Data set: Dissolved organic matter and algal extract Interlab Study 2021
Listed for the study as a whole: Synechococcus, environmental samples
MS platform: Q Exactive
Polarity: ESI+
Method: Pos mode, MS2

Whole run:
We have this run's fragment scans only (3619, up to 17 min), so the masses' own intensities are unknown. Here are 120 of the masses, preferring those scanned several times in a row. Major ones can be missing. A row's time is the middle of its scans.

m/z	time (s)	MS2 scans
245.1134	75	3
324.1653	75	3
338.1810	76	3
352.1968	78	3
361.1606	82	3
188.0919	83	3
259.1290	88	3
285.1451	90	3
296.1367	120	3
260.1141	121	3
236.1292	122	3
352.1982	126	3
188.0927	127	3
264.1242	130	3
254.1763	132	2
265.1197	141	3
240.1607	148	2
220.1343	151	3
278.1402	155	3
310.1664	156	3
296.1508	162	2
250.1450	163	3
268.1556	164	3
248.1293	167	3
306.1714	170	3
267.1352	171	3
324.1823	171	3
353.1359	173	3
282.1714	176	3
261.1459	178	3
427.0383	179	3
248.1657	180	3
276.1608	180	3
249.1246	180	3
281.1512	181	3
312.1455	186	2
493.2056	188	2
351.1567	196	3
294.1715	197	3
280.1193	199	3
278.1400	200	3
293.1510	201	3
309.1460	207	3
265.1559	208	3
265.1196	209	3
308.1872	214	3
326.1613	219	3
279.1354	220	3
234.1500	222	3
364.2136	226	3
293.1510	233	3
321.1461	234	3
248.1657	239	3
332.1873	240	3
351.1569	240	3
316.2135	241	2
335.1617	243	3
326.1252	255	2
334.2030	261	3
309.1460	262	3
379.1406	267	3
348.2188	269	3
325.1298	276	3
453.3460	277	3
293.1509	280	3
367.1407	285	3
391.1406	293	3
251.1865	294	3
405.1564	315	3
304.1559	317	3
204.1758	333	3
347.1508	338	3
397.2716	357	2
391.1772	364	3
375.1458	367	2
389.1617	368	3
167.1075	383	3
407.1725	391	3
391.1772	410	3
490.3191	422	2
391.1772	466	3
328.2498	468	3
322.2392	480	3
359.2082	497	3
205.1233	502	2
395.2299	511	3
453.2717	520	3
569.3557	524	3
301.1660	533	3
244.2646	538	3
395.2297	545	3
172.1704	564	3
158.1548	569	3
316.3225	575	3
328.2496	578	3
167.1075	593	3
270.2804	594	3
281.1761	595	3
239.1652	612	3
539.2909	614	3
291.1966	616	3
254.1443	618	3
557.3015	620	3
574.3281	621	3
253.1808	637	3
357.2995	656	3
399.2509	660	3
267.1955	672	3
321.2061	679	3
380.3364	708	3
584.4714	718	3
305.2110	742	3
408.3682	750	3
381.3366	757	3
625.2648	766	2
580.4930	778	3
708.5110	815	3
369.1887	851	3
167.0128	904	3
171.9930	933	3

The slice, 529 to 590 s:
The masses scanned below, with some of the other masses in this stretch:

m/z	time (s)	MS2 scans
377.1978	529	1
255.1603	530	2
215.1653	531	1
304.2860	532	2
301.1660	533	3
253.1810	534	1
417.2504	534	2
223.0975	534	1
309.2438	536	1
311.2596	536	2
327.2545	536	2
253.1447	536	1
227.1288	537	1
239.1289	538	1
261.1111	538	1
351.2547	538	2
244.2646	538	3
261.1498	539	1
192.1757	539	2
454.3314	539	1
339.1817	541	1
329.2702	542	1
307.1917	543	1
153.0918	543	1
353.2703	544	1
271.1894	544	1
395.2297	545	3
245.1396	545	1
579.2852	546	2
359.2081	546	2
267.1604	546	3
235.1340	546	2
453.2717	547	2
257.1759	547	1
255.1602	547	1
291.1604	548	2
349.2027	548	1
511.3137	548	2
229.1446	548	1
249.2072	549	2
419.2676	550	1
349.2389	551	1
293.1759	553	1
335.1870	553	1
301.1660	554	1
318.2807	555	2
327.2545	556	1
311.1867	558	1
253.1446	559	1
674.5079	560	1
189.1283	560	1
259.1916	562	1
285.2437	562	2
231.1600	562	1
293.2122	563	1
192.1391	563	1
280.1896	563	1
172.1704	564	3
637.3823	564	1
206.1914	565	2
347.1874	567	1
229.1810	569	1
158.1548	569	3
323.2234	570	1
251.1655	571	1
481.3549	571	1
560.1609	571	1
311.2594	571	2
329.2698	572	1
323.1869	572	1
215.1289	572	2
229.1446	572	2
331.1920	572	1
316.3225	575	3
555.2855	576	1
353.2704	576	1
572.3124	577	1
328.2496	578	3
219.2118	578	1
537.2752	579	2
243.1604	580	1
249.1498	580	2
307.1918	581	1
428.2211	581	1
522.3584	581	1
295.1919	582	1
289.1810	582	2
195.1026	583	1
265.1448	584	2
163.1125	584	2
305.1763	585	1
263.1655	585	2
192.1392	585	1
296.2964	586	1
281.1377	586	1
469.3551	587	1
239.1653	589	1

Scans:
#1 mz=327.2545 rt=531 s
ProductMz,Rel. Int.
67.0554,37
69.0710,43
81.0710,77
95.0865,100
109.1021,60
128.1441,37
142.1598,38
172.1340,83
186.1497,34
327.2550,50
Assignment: Composition C19H35O4+; not identified further.
Peak formulas, by exact mass:
- 67.0554: C5H7+
- 69.0710: C5H9+
- 81.0710: C6H9+
- 95.0865: C7H11+
- 109.1021: C8H13+
- 327.2550: precursor

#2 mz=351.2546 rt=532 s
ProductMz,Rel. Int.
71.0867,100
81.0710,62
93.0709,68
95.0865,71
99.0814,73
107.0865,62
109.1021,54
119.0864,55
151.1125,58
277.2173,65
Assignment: Composition C21H35O4+; not identified further.
Peak formulas, by exact mass:
- 71.0867: C5H11+
- 81.0710: C6H9+
- 93.0709: C7H9+
- 95.0865: C7H11+
- 99.0814: C6H11O+
- 107.0865: C8H11+
- 109.1021: C8H13+
- 119.0864: C9H11+
- 151.1125: C10H15O+
- 277.2173: C18H29O2+ loss of C3H6O2

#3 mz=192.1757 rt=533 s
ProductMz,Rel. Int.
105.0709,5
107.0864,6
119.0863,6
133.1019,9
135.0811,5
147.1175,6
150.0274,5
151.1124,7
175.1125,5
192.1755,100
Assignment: Composition C13H22N+; not identified further.
Peak formulas, by exact mass:
- 105.0709: C8H9+ loss of C5H13N
- 107.0864: C8H11+ loss of C5H11N
- 119.0863: C9H11+ loss of C4H11N
- 147.1175: C11H15+ loss of C2H7N
- 192.1755: precursor

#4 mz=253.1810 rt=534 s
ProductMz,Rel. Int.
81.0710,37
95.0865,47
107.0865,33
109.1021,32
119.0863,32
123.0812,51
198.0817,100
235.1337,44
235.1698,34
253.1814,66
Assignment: Likely formula C15H24O3 ([M+H]+, ion C15H25O3+).
Peak formulas, by exact mass:
- 81.0710: C6H9+
- 95.0865: C7H11+
- 107.0865: C8H11+
- 109.1021: C8H13+
- 119.0863: C9H11+
- 235.1698: C15H23O2+ loss of H2O
- 253.1814: precursor

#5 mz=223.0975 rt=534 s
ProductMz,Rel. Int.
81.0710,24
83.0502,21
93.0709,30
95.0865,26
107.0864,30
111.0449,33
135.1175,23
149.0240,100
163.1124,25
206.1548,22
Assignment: Likely formula C12H14O4 ([M+H]+, ion C12H15O4+).
Peak formulas, by exact mass:
- 81.0710: C6H9+
- 83.0502: C5H7O+
- 93.0709: C7H9+
- 95.0865: C7H11+
- 107.0864: C8H11+
- 111.0449: C6H7O2+
- 135.1175: C10H15+ loss of C2O4
- 149.0240: C8H5O3+ loss of C4H10O
Structure candidates for C12H14O4 [M+H]+, most likely first:
- Monobutyl phthalate, CCCCOC(=O)c1ccccc1C(=O)O: 12%
- Diethyl phthalate, CCOC(=O)c1ccccc1C(=O)OCC: 3%
- not listed: 85%

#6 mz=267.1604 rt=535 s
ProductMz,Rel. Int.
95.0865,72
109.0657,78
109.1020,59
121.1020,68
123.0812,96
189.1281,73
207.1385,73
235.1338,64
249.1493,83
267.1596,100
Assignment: Composition C15H23O4+; not identified further.
Peak formulas, by exact mass:
- 95.0865: C7H11+
- 109.0657: C7H9O+
- 109.1020: C8H13+
- 189.1281: C13H17O+ loss of C2H6O3
- 207.1385: C13H19O2+ loss of C2H4O2
- 235.1338: C14H19O3+ loss of CH4O
- 249.1493: C15H21O3+ loss of H2O
- 267.1596: precursor

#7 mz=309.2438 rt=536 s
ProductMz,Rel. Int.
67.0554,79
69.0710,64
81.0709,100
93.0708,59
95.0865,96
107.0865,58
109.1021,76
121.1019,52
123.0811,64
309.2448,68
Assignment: Likely formula C19H32O3 ([M+H]+, ion C19H33O3+).
Peak formulas, by exact mass:
- 67.0554: C5H7+
- 69.0710: C5H9+
- 81.0709: C6H9+
- 93.0708: C7H9+
- 95.0865: C7H11+
- 107.0865: C8H11+
- 109.1021: C8H13+
- 309.2448: precursor
Structure candidates for C19H32O3 [M+H]+, most likely first:
- 9-methoxyoctadeca-10,12,15-trienoic acid, CCC=CCC=CC=CC(CCCCCCCC(=O)O)OC: 6%
- methyl 9-methoxyheptadeca-10,12,15-trienoate, CC=CCC=CC=CC(CCCCCCCC(=O)OC)OC: 4%
- not listed: 90%

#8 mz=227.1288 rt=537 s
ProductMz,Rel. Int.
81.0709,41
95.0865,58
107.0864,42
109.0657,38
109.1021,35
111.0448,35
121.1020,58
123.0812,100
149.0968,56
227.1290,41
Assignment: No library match. No formula scored well. Neutral losses: C5H8O4 to 95.0865, C6H10O4 to 81.0709. By mass alone: 111.0448 C6H7O2+, 109.1021 C8H13+, 109.0657 C7H9O+, 107.0864 C8H11+, 95.0865 C7H11+, 81.0709 C6H9+.

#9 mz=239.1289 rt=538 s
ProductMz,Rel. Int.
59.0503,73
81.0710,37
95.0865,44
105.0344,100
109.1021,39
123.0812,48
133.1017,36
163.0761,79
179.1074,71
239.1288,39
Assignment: Likely formula C13H18O4 ([M+H]+, ion C13H19O4+). Likely class: Benzene and substituted derivatives.
Peak formulas, by exact mass:
- 59.0503: C3H7O+
- 81.0710: C6H9+
- 95.0865: C7H11+
- 105.0344: C7H5O+
- 109.1021: C8H13+
- 163.0761: C10H11O2+ loss of C3H8O2
- 179.1074: C11H15O2+ loss of C2H4O2
- 239.1288: precursor

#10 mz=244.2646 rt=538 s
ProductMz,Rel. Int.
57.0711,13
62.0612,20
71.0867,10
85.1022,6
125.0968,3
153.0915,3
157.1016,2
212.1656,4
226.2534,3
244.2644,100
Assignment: Likely formula C15H33NO ([M+H]+, ion C15H34NO+).
Peak formulas, by exact mass:
- 57.0711: C4H9+
- 62.0612: C2H8NO+
- 71.0867: C5H11+
- 85.1022: C6H13+
- 226.2534: C15H32N+ loss of H2O
- 244.2644: precursor

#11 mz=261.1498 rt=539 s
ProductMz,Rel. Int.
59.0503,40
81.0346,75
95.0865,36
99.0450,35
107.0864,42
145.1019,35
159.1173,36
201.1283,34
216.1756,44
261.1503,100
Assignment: Composition C16H21O3+; not identified further.
Peak formulas, by exact mass:
- 59.0503: C3H7O+
- 81.0346: C5H5O+
- 95.0865: C7H11+
- 99.0450: C5H7O2+
- 107.0864: C8H11+
- 145.1019: C11H13+
- 159.1173: C12H15+
- 201.1283: C14H17O+ loss of C2H4O2
- 261.1503: precursor

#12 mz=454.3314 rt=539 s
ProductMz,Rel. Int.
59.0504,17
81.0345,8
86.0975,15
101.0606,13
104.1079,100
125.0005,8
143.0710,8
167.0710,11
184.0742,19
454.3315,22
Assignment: Likely the lipid LPC O-14:0 (C22H48NO6P, [M+H]+).
Peak formulas, by exact mass:
- 59.0504: C3H7O+
- 81.0345: C5H5O+
- 86.0975: C5H12N+
- 101.0606: C5H9O2+
- 104.1079: C5H14NO+
- 125.0005: C2H6O4P+
- 143.0710: C7H11O3+
- 167.0710: C9H11O3+
- 184.0742: C5H15NO4P+
- 454.3315: precursor

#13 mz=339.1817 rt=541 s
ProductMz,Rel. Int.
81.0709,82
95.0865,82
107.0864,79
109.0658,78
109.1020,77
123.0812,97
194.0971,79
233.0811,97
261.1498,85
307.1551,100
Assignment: Likely formula C18H26O6 ([M+H]+, ion C18H27O6+).
Peak formulas, by exact mass:
- 81.0709: C6H9+
- 95.0865: C7H11+
- 107.0864: C8H11+
- 109.0658: C7H9O+
- 109.1020: C8H13+
- 261.1498: C16H21O3+ loss of C2H6O3
- 307.1551: C17H23O5+ loss of CH4O

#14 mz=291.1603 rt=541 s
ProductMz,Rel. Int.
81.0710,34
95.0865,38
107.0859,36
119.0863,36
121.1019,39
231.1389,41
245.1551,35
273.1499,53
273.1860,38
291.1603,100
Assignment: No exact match. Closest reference: parthenolide, C=C1C(=O)OC2C1CCC(C)=CCCC1(C)OC21 ([M+H]+ 249.1485), shifted by +42.0106 (+C2H2O). (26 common, 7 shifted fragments) So [M+H]+ of C17H22O4. The formula is firmer than the structure.
Peak formulas, by exact mass:
- 81.0710: C6H9+
- 95.0865: C7H11+
- 107.0859: C8H11+
- 119.0863: C9H11+
- 231.1389: C15H19O2+ loss of C2H4O2
- 245.1551: C16H21O2+ loss of CH2O2
- 273.1499: C17H21O3+ loss of H2O
- 291.1603: precursor

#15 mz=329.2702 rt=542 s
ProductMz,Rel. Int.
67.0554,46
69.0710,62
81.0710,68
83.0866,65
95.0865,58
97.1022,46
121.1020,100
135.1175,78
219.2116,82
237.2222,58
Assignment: Composition C19H37O4+; not identified further. Likely class: Glycerolipids.
Peak formulas, by exact mass:
- 67.0554: C5H7+
- 69.0710: C5H9+
- 81.0710: C6H9+
- 83.0866: C6H11+
- 95.0865: C7H11+
- 97.1022: C7H13+
- 135.1175: C10H15+
- 219.2116: C16H27+
- 237.2222: C16H29O+ loss of C3H8O3

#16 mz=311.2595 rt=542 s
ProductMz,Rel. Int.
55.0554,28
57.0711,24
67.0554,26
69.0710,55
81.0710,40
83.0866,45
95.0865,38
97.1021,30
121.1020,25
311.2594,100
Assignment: Composition C19H35O3+; not identified further.
Peak formulas, by exact mass:
- 55.0554: C4H7+
- 57.0711: C4H9+
- 67.0554: C5H7+
- 69.0710: C5H9+
- 81.0710: C6H9+
- 83.0866: C6H11+
- 95.0865: C7H11+
- 97.1021: C7H13+
- 311.2594: precursor

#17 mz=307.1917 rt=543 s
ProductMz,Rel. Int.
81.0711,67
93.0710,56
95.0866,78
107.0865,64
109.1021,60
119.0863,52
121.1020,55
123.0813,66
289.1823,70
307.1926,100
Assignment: Composition C18H27O4+; not identified further.
Peak formulas, by exact mass:
- 81.0711: C6H9+
- 93.0710: C7H9+
- 95.0866: C7H11+
- 107.0865: C8H11+
- 109.1021: C8H13+
- 119.0863: C9H11+
- 289.1823: C18H25O3+ loss of H2O
- 307.1926: precursor

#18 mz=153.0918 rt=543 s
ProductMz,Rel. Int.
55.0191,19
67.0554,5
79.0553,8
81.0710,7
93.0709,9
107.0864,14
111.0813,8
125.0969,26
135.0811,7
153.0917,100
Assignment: Composition C9H13O2+; not identified further.
Peak formulas, by exact mass:
- 55.0191: C3H3O+ loss of C6H10O
- 67.0554: C5H7+ loss of C4H6O2
- 79.0553: C6H7+ loss of C3H6O2
- 81.0710: C6H9+ loss of C3H4O2
- 93.0709: C7H9+ loss of C2H4O2
- 107.0864: C8H11+ loss of CH2O2
- 111.0813: C7H11O+ loss of C2H2O
- 125.0969: C8H13O+ loss of CO
- 153.0917: precursor

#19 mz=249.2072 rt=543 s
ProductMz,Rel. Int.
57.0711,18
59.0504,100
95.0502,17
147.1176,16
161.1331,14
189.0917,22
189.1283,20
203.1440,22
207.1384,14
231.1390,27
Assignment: Likely formula C13H28O4 ([M+H]+, ion C13H29O4+). Likely class: Organooxygen compounds.
Peak formulas, by exact mass:
- 57.0711: C4H9+
- 59.0504: C3H7O+
- 95.0502: C6H7O+
- 147.1176: C11H15+
- 161.1331: C12H17+

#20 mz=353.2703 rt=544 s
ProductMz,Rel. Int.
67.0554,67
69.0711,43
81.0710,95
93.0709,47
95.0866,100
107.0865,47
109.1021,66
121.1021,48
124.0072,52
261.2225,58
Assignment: Composition C21H37O4+; not identified further.
Peak formulas, by exact mass:
- 67.0554: C5H7+
- 69.0711: C5H9+
- 81.0710: C6H9+
- 93.0709: C7H9+
- 95.0866: C7H11+
- 107.0865: C8H11+
- 109.1021: C8H13+
- 261.2225: C18H29O+ loss of C3H8O3

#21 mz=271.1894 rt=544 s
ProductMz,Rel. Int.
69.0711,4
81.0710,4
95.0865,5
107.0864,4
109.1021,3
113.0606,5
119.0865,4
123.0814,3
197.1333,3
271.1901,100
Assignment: Appears at about the same time as scan 19, and the two masses fit one molecule, C13H28O4, as [M+H]+ there and [M+Na]+ here. The ion is then C13H28NaO4+.
Peak formulas, by exact mass:
- 69.0711: C5H9+
- 81.0710: C6H9+
- 95.0865: C7H11+
- 107.0864: C8H11+
- 109.1021: C8H13+
- 113.0606: C6H9O2+
- 119.0865: C9H11+
- 271.1901: precursor

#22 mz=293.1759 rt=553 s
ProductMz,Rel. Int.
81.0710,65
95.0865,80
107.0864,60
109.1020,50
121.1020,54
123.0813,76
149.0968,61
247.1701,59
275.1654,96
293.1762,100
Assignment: Composition C17H25O4+; not identified further.
Peak formulas, by exact mass:
- 81.0710: C6H9+
- 95.0865: C7H11+
- 107.0864: C8H11+
- 109.1020: C8H13+
- 149.0968: C10H13O+
- 247.1701: C16H23O2+ loss of CH2O2
- 275.1654: C17H23O3+ loss of H2O
- 293.1762: precursor

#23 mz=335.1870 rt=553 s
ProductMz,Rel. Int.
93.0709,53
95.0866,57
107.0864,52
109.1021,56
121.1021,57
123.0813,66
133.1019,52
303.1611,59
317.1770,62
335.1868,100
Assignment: Composition C19H27O5+; not identified further.
Peak formulas, by exact mass:
- 93.0709: C7H9+
- 95.0866: C7H11+
- 107.0864: C8H11+
- 109.1021: C8H13+
- 303.1611: C18H23O4+ loss of CH4O
- 317.1770: C19H25O4+ loss of H2O
- 335.1868: precursor

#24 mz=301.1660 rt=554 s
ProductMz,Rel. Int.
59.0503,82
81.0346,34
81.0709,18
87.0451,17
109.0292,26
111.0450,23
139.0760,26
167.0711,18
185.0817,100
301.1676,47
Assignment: Likely formula C15H24O6 ([M+H]+, ion C15H25O6+).
Peak formulas, by exact mass:
- 59.0503: C3H7O+
- 81.0346: C5H5O+
- 81.0709: C6H9+
- 87.0451: C4H7O2+
- 109.0292: C6H5O2+
- 111.0450: C6H7O2+
- 139.0760: C8H11O2+
- 167.0711: C9H11O3+
- 185.0817: C9H13O4+
- 301.1676: precursor

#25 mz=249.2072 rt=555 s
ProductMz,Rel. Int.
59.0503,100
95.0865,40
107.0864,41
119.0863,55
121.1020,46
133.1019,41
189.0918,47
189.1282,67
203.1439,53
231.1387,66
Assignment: Likely formula C13H28O4 ([M+H]+, ion C13H29O4+). This scan alone may not settle the call.
Peak formulas, by exact mass:
- 59.0503: C3H7O+
- 95.0865: C7H11+
- 107.0864: C8H11+
- 119.0863: C9H11+

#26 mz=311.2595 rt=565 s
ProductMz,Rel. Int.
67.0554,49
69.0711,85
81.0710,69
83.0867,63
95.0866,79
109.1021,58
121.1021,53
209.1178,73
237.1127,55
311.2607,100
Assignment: Tentatively the lipid MG 16:1 (C19H36O4, [M+H-H2O]+).
Peak formulas, by exact mass:
- 67.0554: C5H7+
- 69.0711: C5H9+
- 81.0710: C6H9+
- 83.0867: C6H11+
- 95.0866: C7H11+
- 109.1021: C8H13+
- 311.2607: precursor

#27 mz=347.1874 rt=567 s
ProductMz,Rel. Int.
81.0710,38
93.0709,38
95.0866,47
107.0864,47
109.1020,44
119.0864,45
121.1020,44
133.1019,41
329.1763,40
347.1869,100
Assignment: Composition C20H27O5+; not identified further. This scan alone may not settle the call.
Peak formulas, by exact mass:
- 81.0710: C6H9+
- 93.0709: C7H9+
- 95.0866: C7H11+
- 107.0864: C8H11+
- 109.1020: C8H13+
- 119.0864: C9H11+
- 329.1763: C20H25O4+ loss of H2O
- 347.1869: precursor

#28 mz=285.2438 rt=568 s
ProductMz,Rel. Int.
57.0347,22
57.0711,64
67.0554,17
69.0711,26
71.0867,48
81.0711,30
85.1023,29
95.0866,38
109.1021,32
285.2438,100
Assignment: Tentatively the lipid MG 14:0 (C17H34O4, [M+H-H2O]+).
Peak formulas, by exact mass:
- 57.0347: C3H5O+
- 57.0711: C4H9+
- 67.0554: C5H7+
- 69.0711: C5H9+
- 71.0867: C5H11+
- 81.0711: C6H9+
- 85.1023: C6H13+
- 95.0866: C7H11+
- 109.1021: C8H13+
- 285.2438: precursor

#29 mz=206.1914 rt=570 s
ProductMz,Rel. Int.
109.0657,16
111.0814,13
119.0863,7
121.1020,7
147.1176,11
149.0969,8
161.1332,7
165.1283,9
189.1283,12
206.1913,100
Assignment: Best ion formula, uncertain: C14H24N+.

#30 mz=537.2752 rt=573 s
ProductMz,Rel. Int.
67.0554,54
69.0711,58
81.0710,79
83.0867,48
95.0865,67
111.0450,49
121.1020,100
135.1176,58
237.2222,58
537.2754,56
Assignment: Best ion formula, uncertain: C25H45O10S+. This ion alone may not settle the call.
Peak formulas, by exact mass:
- 67.0554: C5H7+
- 69.0711: C5H9+
- 81.0710: C6H9+
- 83.0867: C6H11+
- 95.0865: C7H11+
- 111.0450: C6H7O2+
- 135.1176: C10H15+
- 237.2222: C16H29O+
- 537.2754: precursor

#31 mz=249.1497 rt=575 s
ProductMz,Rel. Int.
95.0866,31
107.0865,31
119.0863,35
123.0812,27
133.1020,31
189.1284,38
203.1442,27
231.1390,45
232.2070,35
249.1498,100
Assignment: Likely formula C15H20O3 ([M+H]+, ion C15H21O3+).
Peak formulas, by exact mass:
- 95.0866: C7H11+
- 107.0865: C8H11+
- 119.0863: C9H11+
- 189.1284: C13H17O+ loss of C2H4O2
- 203.1442: C14H19O+ loss of CH2O2
- 231.1390: C15H19O2+ loss of H2O
- 249.1498: precursor
Structure candidates for C15H20O3 [M+H]+, most likely first:
- Atractylenolide III, C=C1CCCC2(C)CC3(O)OC(=O)C(C)=C3CC12: 16%
- CC1=CC2C3=C(C)C(=O)OC3(O)CC(C)C2CC1: 4%
- not listed: 80%

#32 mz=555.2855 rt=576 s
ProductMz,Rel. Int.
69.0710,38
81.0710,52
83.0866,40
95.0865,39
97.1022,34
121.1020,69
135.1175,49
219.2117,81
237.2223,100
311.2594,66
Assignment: Likely formula C25H46O11S ([M+H]+, ion C25H47O11S+).
Peak formulas, by exact mass:
- 69.0710: C5H9+
- 81.0710: C6H9+
- 83.0866: C6H11+
- 95.0865: C7H11+
- 97.1022: C7H13+
- 135.1175: C10H15+
- 219.2117: C16H27+
- 237.2223: C16H29O+
- 311.2594: C19H35O3+

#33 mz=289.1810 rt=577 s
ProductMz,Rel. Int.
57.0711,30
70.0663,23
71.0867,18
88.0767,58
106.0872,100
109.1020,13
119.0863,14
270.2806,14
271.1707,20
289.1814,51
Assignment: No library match. No formula scored well. Neutral losses: H2O to 271.1707. By mass alone: 119.0863 C9H11+, 109.1020 C8H13+, 88.0767 C4H10NO+, 71.0867 C5H11+, 70.0663 C4H8N+.

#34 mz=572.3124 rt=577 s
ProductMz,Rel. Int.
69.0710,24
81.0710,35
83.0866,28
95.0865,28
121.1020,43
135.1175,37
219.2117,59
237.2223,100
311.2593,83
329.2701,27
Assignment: Appears at about the same time as scan 32, and together they fit one molecule, C25H46O11S, as [M+H]+ there and [M+NH4]+ here. Likely the lipid SQMG 16:1 (C25H46O11S, [M+NH4]+).
Peak formulas, by exact mass:
- 69.0710: C5H9+
- 81.0710: C6H9+
- 83.0866: C6H11+
- 95.0865: C7H11+
- 135.1175: C10H15+
- 219.2117: C16H27+
- 237.2223: C16H29O+
- 311.2593: C19H35O3+
- 329.2701: C19H37O4+

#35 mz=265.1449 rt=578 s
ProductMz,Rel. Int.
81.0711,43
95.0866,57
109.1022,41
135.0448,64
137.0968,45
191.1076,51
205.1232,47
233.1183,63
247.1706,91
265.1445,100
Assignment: Composition C15H21O4+; not identified further.
Peak formulas, by exact mass:
- 81.0711: C6H9+
- 95.0866: C7H11+
- 109.1022: C8H13+
- 135.0448: C8H7O2+
- 137.0968: C9H13O+
- 191.1076: C12H15O2+ loss of C3H6O2
- 205.1232: C13H17O2+ loss of C2H4O2
- 233.1183: C14H17O3+ loss of CH4O
- 265.1445: precursor

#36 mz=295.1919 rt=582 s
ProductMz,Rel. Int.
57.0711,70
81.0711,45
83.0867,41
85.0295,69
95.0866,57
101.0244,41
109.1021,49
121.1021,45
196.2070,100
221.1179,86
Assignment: Composition C17H27O4+; not identified further.
Peak formulas, by exact mass:
- 57.0711: C4H9+
- 81.0711: C6H9+
- 83.0867: C6H11+
- 85.0295: C4H5O2+
- 95.0866: C7H11+
- 101.0244: C4H5O3+
- 109.1021: C8H13+
- 221.1179: C13H17O3+ loss of C4H10O

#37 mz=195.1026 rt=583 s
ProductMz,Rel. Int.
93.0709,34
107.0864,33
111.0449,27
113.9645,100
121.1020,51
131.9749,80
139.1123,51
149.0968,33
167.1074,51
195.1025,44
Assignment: Composition C11H15O3+; not identified further.
Peak formulas, by exact mass:
- 93.0709: C7H9+
- 107.0864: C8H11+ loss of C3H4O3
- 111.0449: C6H7O2+ loss of C5H8O
- 139.1123: C9H15O+ loss of C2O2
- 149.0968: C10H13O+ loss of CH2O2
- 167.1074: C10H15O2+ loss of CO
- 195.1025: precursor

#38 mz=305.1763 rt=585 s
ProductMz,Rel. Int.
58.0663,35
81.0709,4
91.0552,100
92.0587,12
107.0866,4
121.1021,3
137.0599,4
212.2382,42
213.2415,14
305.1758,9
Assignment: Best ion formula, uncertain: C18H25O4+.

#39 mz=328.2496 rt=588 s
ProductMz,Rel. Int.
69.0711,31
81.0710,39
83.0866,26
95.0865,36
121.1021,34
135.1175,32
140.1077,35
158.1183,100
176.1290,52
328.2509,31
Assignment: Tentatively CC(C)CC1NC(=O)CCCCCCCC(C)OC(=O)CC1O or a related isomer (C18H33NO4, [M+H]+).
Peak formulas, by exact mass:
- 69.0711: C5H9+
- 81.0710: C6H9+
- 83.0866: C6H11+
- 95.0865: C7H11+
- 135.1175: C10H15+
- 140.1077: C8H14NO+
- 158.1183: C8H16NO2+
- 176.1290: C8H18NO3+
- 328.2509: precursor

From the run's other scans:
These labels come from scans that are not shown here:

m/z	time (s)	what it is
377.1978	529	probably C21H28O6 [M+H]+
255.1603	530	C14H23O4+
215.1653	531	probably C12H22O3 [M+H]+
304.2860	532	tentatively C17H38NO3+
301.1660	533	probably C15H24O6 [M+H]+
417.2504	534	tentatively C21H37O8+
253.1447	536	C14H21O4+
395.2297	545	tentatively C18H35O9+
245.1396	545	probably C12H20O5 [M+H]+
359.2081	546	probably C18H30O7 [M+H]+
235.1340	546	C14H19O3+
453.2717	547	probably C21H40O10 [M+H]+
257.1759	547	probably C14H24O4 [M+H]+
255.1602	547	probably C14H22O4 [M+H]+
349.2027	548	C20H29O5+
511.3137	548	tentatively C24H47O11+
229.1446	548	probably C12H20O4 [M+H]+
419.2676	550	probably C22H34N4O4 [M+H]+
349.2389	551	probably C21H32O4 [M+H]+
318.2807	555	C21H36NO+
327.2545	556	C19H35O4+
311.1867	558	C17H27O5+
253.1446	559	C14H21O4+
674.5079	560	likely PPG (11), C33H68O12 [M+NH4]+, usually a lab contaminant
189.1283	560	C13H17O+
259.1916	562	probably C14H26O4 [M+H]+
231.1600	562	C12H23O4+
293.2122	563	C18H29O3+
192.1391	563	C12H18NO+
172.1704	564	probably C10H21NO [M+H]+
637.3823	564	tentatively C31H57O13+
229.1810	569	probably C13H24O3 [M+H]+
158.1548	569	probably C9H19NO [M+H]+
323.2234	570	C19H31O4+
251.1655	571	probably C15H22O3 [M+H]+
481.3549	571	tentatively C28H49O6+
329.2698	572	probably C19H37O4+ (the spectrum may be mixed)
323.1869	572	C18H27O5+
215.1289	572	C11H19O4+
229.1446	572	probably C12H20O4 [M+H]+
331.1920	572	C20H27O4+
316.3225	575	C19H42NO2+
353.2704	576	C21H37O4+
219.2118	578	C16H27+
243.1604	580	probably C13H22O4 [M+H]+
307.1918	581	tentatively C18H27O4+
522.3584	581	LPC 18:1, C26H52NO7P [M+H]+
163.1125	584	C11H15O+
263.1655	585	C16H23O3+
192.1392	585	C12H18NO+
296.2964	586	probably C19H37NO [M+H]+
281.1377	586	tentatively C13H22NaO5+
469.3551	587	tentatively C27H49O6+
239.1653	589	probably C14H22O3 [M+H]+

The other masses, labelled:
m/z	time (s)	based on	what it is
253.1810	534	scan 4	probably C15H24O3 [M+H]+
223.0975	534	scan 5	probably C12H14O4 [M+H]+
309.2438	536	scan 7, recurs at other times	probably C19H32O3 [M+H]+ (perhaps background, or a peak's tail)
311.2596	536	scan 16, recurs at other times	C19H35O3+ (perhaps background, or a peak's tail)
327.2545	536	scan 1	C19H35O4+
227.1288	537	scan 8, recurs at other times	unassigned (perhaps background, or a peak's tail)
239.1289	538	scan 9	probably C13H18O4 [M+H]+
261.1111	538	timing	probably [M+Na]+ of the molecule that gives 239.1289 (C13H18O4)
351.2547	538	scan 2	C21H35O4+
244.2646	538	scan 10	probably C15H33NO [M+H]+
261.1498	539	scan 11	C16H21O3+
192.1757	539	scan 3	C13H22N+
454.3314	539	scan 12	likely LPC O-14:0, C22H48NO6P [M+H]+
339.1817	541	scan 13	probably C18H26O6 [M+H]+
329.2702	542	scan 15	C19H37O4+
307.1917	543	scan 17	C18H27O4+
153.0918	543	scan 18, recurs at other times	C9H13O2+ (perhaps background, or a peak's tail)
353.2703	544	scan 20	C21H37O4+
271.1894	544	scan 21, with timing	probably [M+Na]+ of the molecule that gives 249.2072 (C13H28O4)
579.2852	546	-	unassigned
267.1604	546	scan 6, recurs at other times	C15H23O4+ (perhaps background, or a peak's tail)
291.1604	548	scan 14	probably C17H22O4 [M+H]+
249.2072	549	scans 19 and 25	probably C13H28O4 [M+H]+
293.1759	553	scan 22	C17H25O4+
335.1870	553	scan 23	C19H27O5+
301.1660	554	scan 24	probably C15H24O6 [M+H]+
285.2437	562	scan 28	tentatively MG 14:0, C17H34O4 [M+H-H2O]+
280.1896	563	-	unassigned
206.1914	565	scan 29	tentatively C14H24N+
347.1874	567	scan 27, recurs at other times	probably C20H27O5+ (perhaps background, or a peak's tail)
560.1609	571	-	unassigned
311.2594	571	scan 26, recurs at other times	tentatively MG 16:1, C19H36O4 [M+H-H2O]+ (perhaps background, or a peak's tail)
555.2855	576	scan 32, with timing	probably [M+H]+ of the molecule that gives 572.3124 (likely SQMG 16:1)
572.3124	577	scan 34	likely SQMG 16:1, C25H46O11S [M+NH4]+
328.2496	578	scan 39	tentatively CC(C)CC1NC(=O)CCCCCCCC(C)OC(=O)CC1O or an isomer, C18H33NO4 [M+H]+
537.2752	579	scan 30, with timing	probably [M+H-H2O]+ of the molecule that gives 572.3124 (likely SQMG 16:1)
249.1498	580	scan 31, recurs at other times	probably C15H20O3 [M+H]+ (perhaps background, or a peak's tail)
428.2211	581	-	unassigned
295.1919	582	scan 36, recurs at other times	C17H27O4+ (perhaps background, or a peak's tail)
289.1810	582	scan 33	unassigned
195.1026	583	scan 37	C11H15O3+
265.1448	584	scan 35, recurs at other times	C15H21O4+ (perhaps background, or a peak's tail)
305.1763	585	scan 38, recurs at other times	tentatively C18H25O4+ (perhaps background, or a peak's tail)

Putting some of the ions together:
- At 538 s, 2 masses probably come from one molecule, C13H18O4: 239.1289 [M+H]+ and 261.1111 [M+Na]+.
- At 549 s, 2 masses probably come from one molecule, C13H28O4: 249.2072 [M+H]+ and 271.1894 [M+Na]+.
- At 577 s, 3 masses probably come from one molecule, likely SQMG 16:1 (C25H46O11S): 572.3124 [M+NH4]+, 555.2855 [M+H]+ and 537.2752 [M+H-H2O]+.